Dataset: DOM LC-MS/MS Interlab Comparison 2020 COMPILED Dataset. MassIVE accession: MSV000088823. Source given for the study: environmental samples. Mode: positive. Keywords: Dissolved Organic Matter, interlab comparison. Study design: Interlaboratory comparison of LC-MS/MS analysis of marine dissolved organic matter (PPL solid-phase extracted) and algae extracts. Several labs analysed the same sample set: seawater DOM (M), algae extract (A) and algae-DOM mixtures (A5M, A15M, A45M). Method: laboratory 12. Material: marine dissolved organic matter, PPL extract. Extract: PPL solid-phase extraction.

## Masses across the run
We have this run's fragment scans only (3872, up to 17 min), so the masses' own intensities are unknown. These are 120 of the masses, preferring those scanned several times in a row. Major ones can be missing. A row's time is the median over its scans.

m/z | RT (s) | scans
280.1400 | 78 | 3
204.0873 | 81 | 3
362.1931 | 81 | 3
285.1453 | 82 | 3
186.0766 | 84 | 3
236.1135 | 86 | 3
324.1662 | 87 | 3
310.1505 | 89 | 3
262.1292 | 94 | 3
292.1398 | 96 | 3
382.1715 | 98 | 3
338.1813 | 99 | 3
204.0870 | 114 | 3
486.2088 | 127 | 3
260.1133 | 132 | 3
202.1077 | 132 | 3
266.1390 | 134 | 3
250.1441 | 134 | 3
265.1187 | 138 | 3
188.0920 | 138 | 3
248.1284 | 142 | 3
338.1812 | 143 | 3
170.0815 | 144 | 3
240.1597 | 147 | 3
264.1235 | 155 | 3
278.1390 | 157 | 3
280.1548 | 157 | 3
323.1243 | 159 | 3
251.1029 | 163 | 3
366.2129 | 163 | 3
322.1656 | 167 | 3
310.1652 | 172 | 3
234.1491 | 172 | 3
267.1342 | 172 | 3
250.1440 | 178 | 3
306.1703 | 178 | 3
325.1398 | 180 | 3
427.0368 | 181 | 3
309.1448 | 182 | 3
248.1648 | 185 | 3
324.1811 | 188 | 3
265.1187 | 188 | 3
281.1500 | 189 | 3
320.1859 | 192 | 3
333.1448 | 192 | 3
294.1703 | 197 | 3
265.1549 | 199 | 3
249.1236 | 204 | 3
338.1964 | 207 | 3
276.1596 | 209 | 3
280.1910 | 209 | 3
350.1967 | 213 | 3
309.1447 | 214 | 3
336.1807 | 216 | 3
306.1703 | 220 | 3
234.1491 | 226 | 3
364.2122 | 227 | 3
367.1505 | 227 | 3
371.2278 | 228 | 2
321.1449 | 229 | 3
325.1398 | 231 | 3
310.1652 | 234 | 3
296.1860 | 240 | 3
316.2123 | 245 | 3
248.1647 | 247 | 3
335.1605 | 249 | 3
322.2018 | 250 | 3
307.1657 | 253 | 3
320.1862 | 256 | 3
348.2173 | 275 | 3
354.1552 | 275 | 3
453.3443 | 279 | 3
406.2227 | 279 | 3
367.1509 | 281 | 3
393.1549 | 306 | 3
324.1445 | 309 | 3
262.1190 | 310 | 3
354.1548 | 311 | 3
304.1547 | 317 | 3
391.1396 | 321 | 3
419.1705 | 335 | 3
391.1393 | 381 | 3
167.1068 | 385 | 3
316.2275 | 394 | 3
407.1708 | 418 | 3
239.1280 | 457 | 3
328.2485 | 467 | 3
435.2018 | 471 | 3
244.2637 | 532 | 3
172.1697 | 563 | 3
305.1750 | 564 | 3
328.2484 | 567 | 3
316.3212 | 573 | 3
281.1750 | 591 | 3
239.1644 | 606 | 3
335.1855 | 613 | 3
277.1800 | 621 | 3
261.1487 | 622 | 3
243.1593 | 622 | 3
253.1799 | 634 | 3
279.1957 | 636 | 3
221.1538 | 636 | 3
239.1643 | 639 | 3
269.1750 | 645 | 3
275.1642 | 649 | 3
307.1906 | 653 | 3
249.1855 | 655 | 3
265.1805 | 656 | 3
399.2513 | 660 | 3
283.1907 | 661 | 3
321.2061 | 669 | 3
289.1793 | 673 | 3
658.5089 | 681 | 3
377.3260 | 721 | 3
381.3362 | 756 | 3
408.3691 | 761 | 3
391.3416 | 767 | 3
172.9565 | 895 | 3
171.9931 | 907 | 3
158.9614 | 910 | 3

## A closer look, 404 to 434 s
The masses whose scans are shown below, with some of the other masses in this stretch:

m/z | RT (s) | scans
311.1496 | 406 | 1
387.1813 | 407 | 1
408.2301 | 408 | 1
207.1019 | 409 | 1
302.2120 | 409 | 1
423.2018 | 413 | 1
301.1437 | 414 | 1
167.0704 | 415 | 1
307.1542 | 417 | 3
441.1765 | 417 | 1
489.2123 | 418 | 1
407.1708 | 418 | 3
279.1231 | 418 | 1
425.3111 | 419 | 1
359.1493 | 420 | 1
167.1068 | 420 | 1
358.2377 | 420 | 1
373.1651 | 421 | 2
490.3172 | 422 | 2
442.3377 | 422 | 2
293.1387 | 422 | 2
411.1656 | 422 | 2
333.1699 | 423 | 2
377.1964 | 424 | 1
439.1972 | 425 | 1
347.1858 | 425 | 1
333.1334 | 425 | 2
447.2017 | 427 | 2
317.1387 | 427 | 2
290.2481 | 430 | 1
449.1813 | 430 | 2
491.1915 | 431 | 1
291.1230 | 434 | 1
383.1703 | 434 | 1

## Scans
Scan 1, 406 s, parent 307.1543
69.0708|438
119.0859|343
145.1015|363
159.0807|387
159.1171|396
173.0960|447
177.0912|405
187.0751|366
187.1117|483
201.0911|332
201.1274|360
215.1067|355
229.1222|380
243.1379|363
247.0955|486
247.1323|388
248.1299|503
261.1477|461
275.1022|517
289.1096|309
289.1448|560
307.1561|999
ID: C17H23O5+; most likely C17H22O5 as [M+H]+. No structure assigned. Confidence 0.85.
Peaks:
69.0708 C5H9+
119.0859 C9H11+
145.1015 C11H13+
159.0807 C11H11O+
159.1171 C12H15+
173.0960 C12H13O+
177.0912 C11H13O2+
187.0751 C12H11O2+
187.1117 C13H15O+
201.0911 C13H13O2+
201.1274 C14H17O+
215.1067 C14H15O2+
229.1222 C15H17O2+
243.1379 C16H19O2+
289.1448 C17H21O4+
307.1561 precursor
Ranked candidates for C17H22O5 [M+H]+:
Tenulin, CC1CC2OC(=O)C3(C)C2C(OC3(C)O)C2(C)C(=O)C=CC12 (0.16)
CC1CCC2C(=C3CC3)C(=O)OC3OC4(C)CCC1C32OO4 (0.03)
not listed (0.81)

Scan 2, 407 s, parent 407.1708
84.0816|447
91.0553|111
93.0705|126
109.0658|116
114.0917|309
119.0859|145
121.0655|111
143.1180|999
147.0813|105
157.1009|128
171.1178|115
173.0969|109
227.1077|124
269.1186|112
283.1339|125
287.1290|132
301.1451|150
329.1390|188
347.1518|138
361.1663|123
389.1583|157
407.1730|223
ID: Mass differences fit CH2O2 to 361.1663, C2H4O2 to 347.1518, C6H12O6 to 227.1077. Fragments with one fitting formula: 171.1178 C13H15+, 157.1009 C12H13+, 121.0655 C8H9O+, 119.0859 C9H11+, 109.0658 C7H9O+, 93.0705 C7H9+, 91.0553 C7H7+, 84.0816 C5H10N+. Commonly read as 84.0816 (lysine or pipecolate immonium), though other structures fit. Ranked ion formulas (unconfirmed): C22H23N4O4+ 0.16. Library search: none.

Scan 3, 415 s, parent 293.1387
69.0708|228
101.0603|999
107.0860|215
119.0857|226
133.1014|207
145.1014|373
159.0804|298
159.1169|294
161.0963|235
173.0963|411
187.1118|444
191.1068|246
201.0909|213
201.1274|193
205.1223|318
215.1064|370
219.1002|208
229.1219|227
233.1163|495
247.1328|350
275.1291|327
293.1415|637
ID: Mass differences fit H2O to 275.1291, CH2O2 to 247.1328, C5H8O4 to 161.0963. Fragments with one fitting formula: 159.1169 C12H15+, 145.1014 C11H13+, 119.0857 C9H11+, 107.0860 C8H11+, 101.0603 C5H9O2+, 69.0708 C5H9+. No confident formula. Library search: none.

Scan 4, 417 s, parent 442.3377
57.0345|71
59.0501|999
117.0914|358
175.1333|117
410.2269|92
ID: [M+NH4]+ of C21H44O8; best candidate, uncertain: PPG (7), CC(O)COC(C)COC(C)COC(C)COC(C)COC(C)COC(C)CO. Confidence 0.68. Likely class: Organooxygen compounds.
Peaks:
57.0345 C3H5O+
59.0501 C3H7O+
117.0914 C6H13O2+
175.1333 C9H19O3+
Ranked candidates for C21H44O8 [M+NH4]+:
PPG (7), CC(O)COC(C)COC(C)COC(C)COC(C)COC(C)COC(C)CO (0.68)
CC(O)COCC(C)OCC(C)OCC(C)OCC(C)OCC(C)OCC(C)O (0.05)
not listed (0.27)

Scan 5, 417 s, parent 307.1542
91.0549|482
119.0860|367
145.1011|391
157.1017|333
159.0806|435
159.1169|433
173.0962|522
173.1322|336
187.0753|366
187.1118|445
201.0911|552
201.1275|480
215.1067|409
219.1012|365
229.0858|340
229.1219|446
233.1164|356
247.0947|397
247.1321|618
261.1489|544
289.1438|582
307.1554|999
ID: Ion formula C17H23O5+; adduct and structure open. Confidence 0.99.
Peaks:
91.0549 C7H7+
119.0860 C9H11+
145.1011 C11H13+
157.1017 C12H13+
159.0806 C11H11O+
159.1169 C12H15+
173.0962 C12H13O+
173.1322 C13H17+
187.0753 C12H11O2+
187.1118 C13H15O+
201.0911 C13H13O2+
201.1275 C14H17O+
215.1067 C14H15O2+
219.1012 C13H15O3+
229.0858 C14H13O3+
229.1219 C15H17O2+
261.1489 C16H21O3+
289.1438 C17H21O4+
307.1554 precursor

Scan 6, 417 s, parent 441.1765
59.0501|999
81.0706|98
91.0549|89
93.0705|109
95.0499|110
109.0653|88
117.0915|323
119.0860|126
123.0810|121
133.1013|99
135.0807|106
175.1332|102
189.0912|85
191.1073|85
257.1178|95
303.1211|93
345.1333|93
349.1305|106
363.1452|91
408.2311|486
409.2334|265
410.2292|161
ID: C21H29O10+; most likely C21H28O10 as [M+H]+. No structure assigned. Confidence 0.96.
Peaks:
59.0501 C3H7O+
81.0706 C6H9+
91.0549 C7H7+
93.0705 C7H9+
95.0499 C6H7O+
109.0653 C7H9O+
117.0915 C6H13O2+
119.0860 C9H11+
135.0807 C9H11O+
175.1332 C9H19O3+
189.0912 C12H13O2+
191.1073 C12H15O2+
257.1178 C16H17O3+
345.1333 C19H21O6+
349.1305 C18H21O7+
363.1452 C19H23O7+

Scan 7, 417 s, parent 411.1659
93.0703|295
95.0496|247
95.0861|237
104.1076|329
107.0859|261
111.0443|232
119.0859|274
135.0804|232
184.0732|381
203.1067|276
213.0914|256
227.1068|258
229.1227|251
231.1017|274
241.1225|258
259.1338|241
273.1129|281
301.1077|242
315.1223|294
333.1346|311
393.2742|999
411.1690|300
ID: Mass differences fit C6H12O6 to 231.1017. Fragments with one fitting formula: 119.0859 C9H11+, 107.0859 C8H11+, 104.1076 C5H14NO+, 95.0861 C7H11+, 95.0496 C6H7O+, 93.0703 C7H9+. Commonly read as 104.1076 (choline), though other structures fit. No confident formula. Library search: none.

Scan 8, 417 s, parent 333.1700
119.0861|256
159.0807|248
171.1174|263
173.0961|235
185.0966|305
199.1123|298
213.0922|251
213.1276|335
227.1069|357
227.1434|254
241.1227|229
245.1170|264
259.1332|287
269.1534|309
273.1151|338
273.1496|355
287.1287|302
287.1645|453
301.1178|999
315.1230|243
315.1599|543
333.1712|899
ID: Ion formula C19H25O5+; adduct and structure open. Confidence 0.99.
Peaks:
119.0861 C9H11+
159.0807 C11H11O+
171.1174 C13H15+
173.0961 C12H13O+
185.0966 C13H13O+
199.1123 C14H15O+
213.0922 C14H13O2+
213.1276 C15H17O+
227.1069 C15H15O2+
227.1434 C16H19O+
241.1227 C16H17O2+
245.1170 C15H17O3+
259.1332 C16H19O3+
269.1534 C18H21O2+
273.1496 C17H21O3+
287.1287 C17H19O4+
287.1645 C18H23O3+
315.1599 C19H23O4+
333.1712 precursor

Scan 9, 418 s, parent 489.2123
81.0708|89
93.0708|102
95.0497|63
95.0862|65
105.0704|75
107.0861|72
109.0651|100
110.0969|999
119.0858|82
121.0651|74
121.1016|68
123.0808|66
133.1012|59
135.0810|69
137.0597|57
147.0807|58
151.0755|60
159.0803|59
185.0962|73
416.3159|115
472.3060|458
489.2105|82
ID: Ion formula probably C26H33O9+. This spectrum alone may not be enough to confirm it. Some main peaks are unassigned, so the spectrum may be mixed.

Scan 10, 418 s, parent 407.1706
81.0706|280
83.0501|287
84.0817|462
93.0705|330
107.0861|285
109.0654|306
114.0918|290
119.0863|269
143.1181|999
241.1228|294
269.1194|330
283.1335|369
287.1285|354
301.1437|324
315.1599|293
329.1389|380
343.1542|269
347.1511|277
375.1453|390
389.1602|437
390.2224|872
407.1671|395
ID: Mass differences fit H2O to 389.1602, CH4O to 375.1453, C2H4O2 to 347.1511, CH2O2 + H2O to 343.1542. Fragments with one fitting formula: 119.0863 C9H11+, 109.0654 C7H9O+, 107.0861 C8H11+, 93.0705 C7H9+, 84.0817 C5H10N+, 83.0501 C5H7O+, 81.0706 C6H9+. Commonly read as 84.0817 (lysine or pipecolate immonium), though other structures fit. No confident formula. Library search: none.

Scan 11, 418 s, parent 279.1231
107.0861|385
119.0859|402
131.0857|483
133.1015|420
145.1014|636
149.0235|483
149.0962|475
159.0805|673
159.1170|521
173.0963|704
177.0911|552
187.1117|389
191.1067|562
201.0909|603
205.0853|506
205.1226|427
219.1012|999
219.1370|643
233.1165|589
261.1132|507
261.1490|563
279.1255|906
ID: Ion formula C15H19O5+; adduct and structure open. Confidence 1.00.
Peaks:
107.0861 C8H11+
119.0859 C9H11+
131.0857 C10H11+
145.1014 C11H13+
149.0235 C8H5O3+
149.0962 C10H13O+
159.0805 C11H11O+
159.1170 C12H15+
173.0963 C12H13O+
177.0911 C11H13O2+
187.1117 C13H15O+
191.1067 C12H15O2+
201.0909 C13H13O2+
205.1226 C13H17O2+
261.1132 C15H17O4+
279.1255 precursor

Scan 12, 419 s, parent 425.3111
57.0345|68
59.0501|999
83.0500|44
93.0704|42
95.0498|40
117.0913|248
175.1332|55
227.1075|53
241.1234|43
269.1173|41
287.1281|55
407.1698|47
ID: Comes out with scan 4, and the two masses fit one molecule, C21H44O8, as [M+NH4]+ there and [M+H]+ here. [M+H]+ of C21H44O8, probably PPG (7), CC(O)COC(C)COC(C)COC(C)COC(C)COC(C)COC(C)CO. Confidence 0.83. Likely class: Organooxygen compounds.
Peaks:
57.0345 C3H5O+
59.0501 C3H7O+
83.0500 C5H7O+
93.0704 C7H9+
95.0498 C6H7O+
117.0913 C6H13O2+
175.1332 C9H19O3+
Ranked candidates for C21H44O8 [M+H]+:
PPG (7), CC(O)COC(C)COC(C)COC(C)COC(C)COC(C)COC(C)CO (0.83)
CC(O)COCC(C)OCC(C)OCC(C)OCC(C)OCC(C)OCC(C)O (0.12)
not listed (0.05)

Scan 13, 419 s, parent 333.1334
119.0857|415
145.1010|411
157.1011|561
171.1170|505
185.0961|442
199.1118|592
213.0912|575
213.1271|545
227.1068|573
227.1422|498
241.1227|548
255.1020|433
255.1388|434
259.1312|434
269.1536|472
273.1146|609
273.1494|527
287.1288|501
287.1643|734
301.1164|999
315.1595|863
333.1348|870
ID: Ion formula probably C18H21O6+. Confidence 0.75.
Peaks:
119.0857 C9H11+
145.1010 C11H13+
157.1011 C12H13+
171.1170 C13H15+
185.0961 C13H13O+
199.1118 C14H15O+
213.0912 C14H13O2+
213.1271 C15H17O+
227.1068 C15H15O2+
241.1227 C16H17O2+
255.1020 C16H15O3+
255.1388 C17H19O2+
273.1146 C16H17O4+
287.1288 C17H19O4+
333.1348 precursor

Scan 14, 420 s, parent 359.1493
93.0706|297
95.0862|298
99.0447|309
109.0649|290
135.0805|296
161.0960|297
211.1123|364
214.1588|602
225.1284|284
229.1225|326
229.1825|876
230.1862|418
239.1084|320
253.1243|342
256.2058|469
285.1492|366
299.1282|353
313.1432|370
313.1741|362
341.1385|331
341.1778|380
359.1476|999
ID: C20H23O6+; most likely C20H22O6 as [M+H]+. No structure assigned. Confidence 0.78.
Peaks:
93.0706 C7H9+
95.0862 C7H11+
99.0447 C5H7O2+
109.0649 C7H9O+
135.0805 C9H11O+
161.0960 C11H13O+
211.1123 C15H15O+
225.1284 C16H17O+
229.1225 C15H17O2+
239.1084 C16H15O2+
253.1243 C17H17O2+
285.1492 C18H21O3+
299.1282 C18H19O4+
313.1432 C19H21O4+
341.1385 C20H21O5+
359.1476 precursor

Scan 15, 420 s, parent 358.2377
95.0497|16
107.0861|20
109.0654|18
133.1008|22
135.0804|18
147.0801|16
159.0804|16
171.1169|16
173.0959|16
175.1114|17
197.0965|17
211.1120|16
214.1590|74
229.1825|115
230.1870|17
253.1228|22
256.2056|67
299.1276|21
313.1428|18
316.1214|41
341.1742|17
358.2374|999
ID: C22H32NO3+; most likely C22H31NO3 as [M+H]+. No structure assigned. Confidence 0.78.
Peaks:
95.0497 C6H7O+
107.0861 C8H11+
109.0654 C7H9O+
135.0804 C9H11O+
147.0801 C10H11O+
159.0804 C11H11O+
171.1169 C13H15+
173.0959 C12H13O+
197.0965 C14H13O+
211.1120 C15H15O+
214.1590 C15H20N+
229.1825 C16H23N+•
256.2056 C18H26N+
358.2374 precursor

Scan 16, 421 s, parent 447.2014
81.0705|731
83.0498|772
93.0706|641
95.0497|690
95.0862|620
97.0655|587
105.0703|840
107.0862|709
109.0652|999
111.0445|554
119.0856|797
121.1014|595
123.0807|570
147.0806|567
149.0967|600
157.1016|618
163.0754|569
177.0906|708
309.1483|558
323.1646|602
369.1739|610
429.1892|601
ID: C24H31O8+; most likely C24H30O8 as [M+H]+. No structure assigned. Confidence 0.86.
Peaks:
81.0705 C6H9+
83.0498 C5H7O+
93.0706 C7H9+
95.0497 C6H7O+
95.0862 C7H11+
97.0655 C6H9O+
105.0703 C8H9+
107.0862 C8H11+
109.0652 C7H9O+
111.0445 C6H7O2+
119.0856 C9H11+
147.0806 C10H11O+
149.0967 C10H13O+
157.1016 C12H13+
163.0754 C10H11O2+
309.1483 C20H21O3+
323.1646 C21H23O3+

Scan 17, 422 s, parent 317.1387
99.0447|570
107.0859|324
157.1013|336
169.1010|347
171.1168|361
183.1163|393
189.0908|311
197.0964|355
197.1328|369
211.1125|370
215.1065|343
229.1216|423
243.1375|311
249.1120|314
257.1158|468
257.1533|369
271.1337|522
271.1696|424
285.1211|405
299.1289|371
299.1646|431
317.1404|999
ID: Ion formula C18H21O5+; adduct and structure open. Confidence 1.00.
Peaks:
99.0447 C5H7O2+
107.0859 C8H11+
157.1013 C12H13+
169.1010 C13H13+
171.1168 C13H15+
189.0908 C12H13O2+
197.0964 C14H13O+
197.1328 C15H17+
211.1125 C15H15O+
215.1065 C14H15O2+
243.1375 C16H19O2+
249.1120 C14H17O4+
271.1337 C17H19O3+
299.1289 C18H19O4+
317.1404 precursor

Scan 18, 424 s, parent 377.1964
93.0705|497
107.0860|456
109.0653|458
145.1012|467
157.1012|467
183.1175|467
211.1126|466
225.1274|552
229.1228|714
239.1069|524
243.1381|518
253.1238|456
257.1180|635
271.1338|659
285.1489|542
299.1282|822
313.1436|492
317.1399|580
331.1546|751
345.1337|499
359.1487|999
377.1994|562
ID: C21H29O6+; most likely C21H28O6 as [M+H]+. No structure assigned. Confidence 0.84.
Peaks:
93.0705 C7H9+
107.0860 C8H11+
109.0653 C7H9O+
145.1012 C11H13+
157.1012 C12H13+
183.1175 C14H15+
211.1126 C15H15O+
225.1274 C16H17O+
229.1228 C15H17O2+
243.1381 C16H19O2+
257.1180 C16H17O3+
271.1338 C17H19O3+
285.1489 C18H21O3+
299.1282 C18H19O4+
313.1436 C19H21O4+
317.1399 C18H21O5+
331.1546 C19H23O5+
377.1994 precursor

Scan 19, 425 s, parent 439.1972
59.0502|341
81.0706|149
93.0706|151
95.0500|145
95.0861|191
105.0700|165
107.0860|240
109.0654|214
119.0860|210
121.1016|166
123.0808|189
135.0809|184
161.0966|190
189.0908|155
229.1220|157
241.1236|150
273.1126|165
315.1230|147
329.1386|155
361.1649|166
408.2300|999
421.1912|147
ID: Ion formula C22H31O9+; adduct and structure open. Confidence 0.91.
Peaks:
59.0502 C3H7O+
81.0706 C6H9+
93.0706 C7H9+
95.0500 C6H7O+
95.0861 C7H11+
105.0700 C8H9+
107.0860 C8H11+
109.0654 C7H9O+
119.0860 C9H11+
135.0809 C9H11O+
161.0966 C11H13O+
189.0908 C12H13O2+
229.1220 C15H17O2+
241.1236 C16H17O2+
273.1126 C16H17O4+
329.1386 C19H21O5+
361.1649 C20H25O6+

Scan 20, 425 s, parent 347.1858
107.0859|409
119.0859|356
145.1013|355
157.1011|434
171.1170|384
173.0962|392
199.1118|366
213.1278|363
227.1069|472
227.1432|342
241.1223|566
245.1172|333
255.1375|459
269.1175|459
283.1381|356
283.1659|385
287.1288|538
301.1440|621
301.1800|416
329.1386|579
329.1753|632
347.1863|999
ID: Ion formula C20H27O5+; adduct and structure open. Confidence 0.99.
Peaks:
107.0859 C8H11+
119.0859 C9H11+
145.1013 C11H13+
157.1011 C12H13+
171.1170 C13H15+
173.0962 C12H13O+
199.1118 C14H15O+
213.1278 C15H17O+
227.1069 C15H15O2+
227.1432 C16H19O+
241.1223 C16H17O2+
245.1172 C15H17O3+
255.1375 C17H19O2+
269.1175 C17H17O3+
287.1288 C17H19O4+
301.1440 C18H21O4+
301.1800 C19H25O3+
329.1753 C20H25O4+
347.1863 precursor

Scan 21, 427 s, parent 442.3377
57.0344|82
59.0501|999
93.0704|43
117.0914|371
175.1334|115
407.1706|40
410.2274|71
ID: Elutes with scan 12, and the two masses fit one molecule, C21H44O8, as [M+H]+ there and [M+NH4]+ here. [M+NH4]+ of C21H44O8; best candidate, uncertain: PPG (7), CC(O)COC(C)COC(C)COC(C)COC(C)COC(C)COC(C)CO. Confidence 0.67. Likely class: Organooxygen compounds.
Peaks:
57.0344 C3H5O+
59.0501 C3H7O+
93.0704 C7H9+
117.0914 C6H13O2+
175.1334 C9H19O3+
Ranked candidates for C21H44O8 [M+NH4]+:
PPG (7), CC(O)COC(C)COC(C)COC(C)COC(C)COC(C)COC(C)CO (0.67)
CC(O)COCC(C)OCC(C)OCC(C)OCC(C)OCC(C)OCC(C)O (0.05)
not listed (0.28)

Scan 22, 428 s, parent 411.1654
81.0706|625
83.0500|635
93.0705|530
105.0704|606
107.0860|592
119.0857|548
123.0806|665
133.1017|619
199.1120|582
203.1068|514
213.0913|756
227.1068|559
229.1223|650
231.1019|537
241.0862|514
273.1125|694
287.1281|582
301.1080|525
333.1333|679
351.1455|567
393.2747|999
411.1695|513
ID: C20H27O9+; most likely C20H26O9 as [M+H]+. No structure assigned. Confidence 0.86.
Peaks:
81.0706 C6H9+
83.0500 C5H7O+
93.0705 C7H9+
105.0704 C8H9+
107.0860 C8H11+
119.0857 C9H11+
199.1120 C14H15O+
203.1068 C13H15O2+
213.0913 C14H13O2+
227.1068 C15H15O2+
229.1223 C15H17O2+
231.1019 C14H15O3+
273.1125 C16H17O4+
287.1281 C17H19O4+
301.1080 C17H17O5+
333.1333 C18H21O6+
351.1455 C18H23O7+
411.1695 precursor

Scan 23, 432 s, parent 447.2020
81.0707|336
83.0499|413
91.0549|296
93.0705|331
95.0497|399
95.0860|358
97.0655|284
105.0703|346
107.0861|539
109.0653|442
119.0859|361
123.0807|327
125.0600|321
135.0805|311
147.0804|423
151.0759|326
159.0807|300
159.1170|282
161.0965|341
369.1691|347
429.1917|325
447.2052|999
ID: Ion formula C24H31O8+; adduct and structure open. Confidence 1.00.
Peaks:
81.0707 C6H9+
83.0499 C5H7O+
91.0549 C7H7+
93.0705 C7H9+
95.0497 C6H7O+
95.0860 C7H11+
97.0655 C6H9O+
105.0703 C8H9+
107.0861 C8H11+
109.0653 C7H9O+
119.0859 C9H11+
125.0600 C7H9O2+
135.0805 C9H11O+
147.0804 C10H11O+
151.0759 C9H11O2+
159.0807 C11H11O+
159.1170 C12H15+
161.0965 C11H13O+
369.1691 C22H25O5+
429.1917 C24H29O7+
447.2052 precursor

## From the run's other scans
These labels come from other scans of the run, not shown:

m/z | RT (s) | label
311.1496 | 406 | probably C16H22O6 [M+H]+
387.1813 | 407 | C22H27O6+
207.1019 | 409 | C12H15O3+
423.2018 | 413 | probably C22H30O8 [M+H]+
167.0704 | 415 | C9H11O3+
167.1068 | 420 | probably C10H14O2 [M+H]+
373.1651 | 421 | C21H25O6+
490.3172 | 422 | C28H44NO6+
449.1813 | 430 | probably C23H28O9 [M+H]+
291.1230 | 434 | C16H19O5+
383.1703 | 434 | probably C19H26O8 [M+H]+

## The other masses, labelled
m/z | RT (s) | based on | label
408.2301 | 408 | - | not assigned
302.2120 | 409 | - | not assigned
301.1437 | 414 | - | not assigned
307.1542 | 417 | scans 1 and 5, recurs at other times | probably C17H22O5 [M+H]+ (perhaps background, or a peak's tail)
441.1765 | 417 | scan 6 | probably C21H28O10 [M+H]+
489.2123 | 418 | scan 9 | tentatively C26H33O9+ (the spectrum may be mixed)
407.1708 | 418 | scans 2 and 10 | not assigned
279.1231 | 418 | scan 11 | C15H19O5+
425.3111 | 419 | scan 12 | likely PPG (7), C21H44O8 [M+H]+, usually a lab contaminant
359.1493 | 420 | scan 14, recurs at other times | probably C20H22O6 [M+H]+ (perhaps background, or a peak's tail)
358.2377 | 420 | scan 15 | probably C22H31NO3 [M+H]+
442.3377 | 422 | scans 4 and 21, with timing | probably [M+NH4]+ of the molecule that gives 425.3111 (likely PPG (7)), usually a lab contaminant
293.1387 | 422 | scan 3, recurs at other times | not assigned (perhaps background, or a peak's tail)
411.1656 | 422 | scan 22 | probably C20H26O9 [M+H]+
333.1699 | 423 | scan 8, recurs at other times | C19H25O5+ (perhaps background, or a peak's tail)
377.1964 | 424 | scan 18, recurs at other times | probably C21H28O6 [M+H]+ (perhaps background, or a peak's tail)
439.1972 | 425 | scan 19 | C22H31O9+
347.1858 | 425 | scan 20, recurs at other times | C20H27O5+ (perhaps background, or a peak's tail)
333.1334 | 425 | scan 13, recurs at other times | tentatively C18H21O6+ (perhaps background, or a peak's tail)
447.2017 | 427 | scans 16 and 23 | probably C24H30O8 [M+H]+
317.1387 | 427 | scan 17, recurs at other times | C18H21O5+ (perhaps background, or a peak's tail)
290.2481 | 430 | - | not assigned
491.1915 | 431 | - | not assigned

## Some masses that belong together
- At 419 s, 2 masses probably come from one molecule, likely PPG (7) (C21H44O8), usually a lab contaminant: 425.3111 [M+H]+ and 442.3377 [M+NH4]+.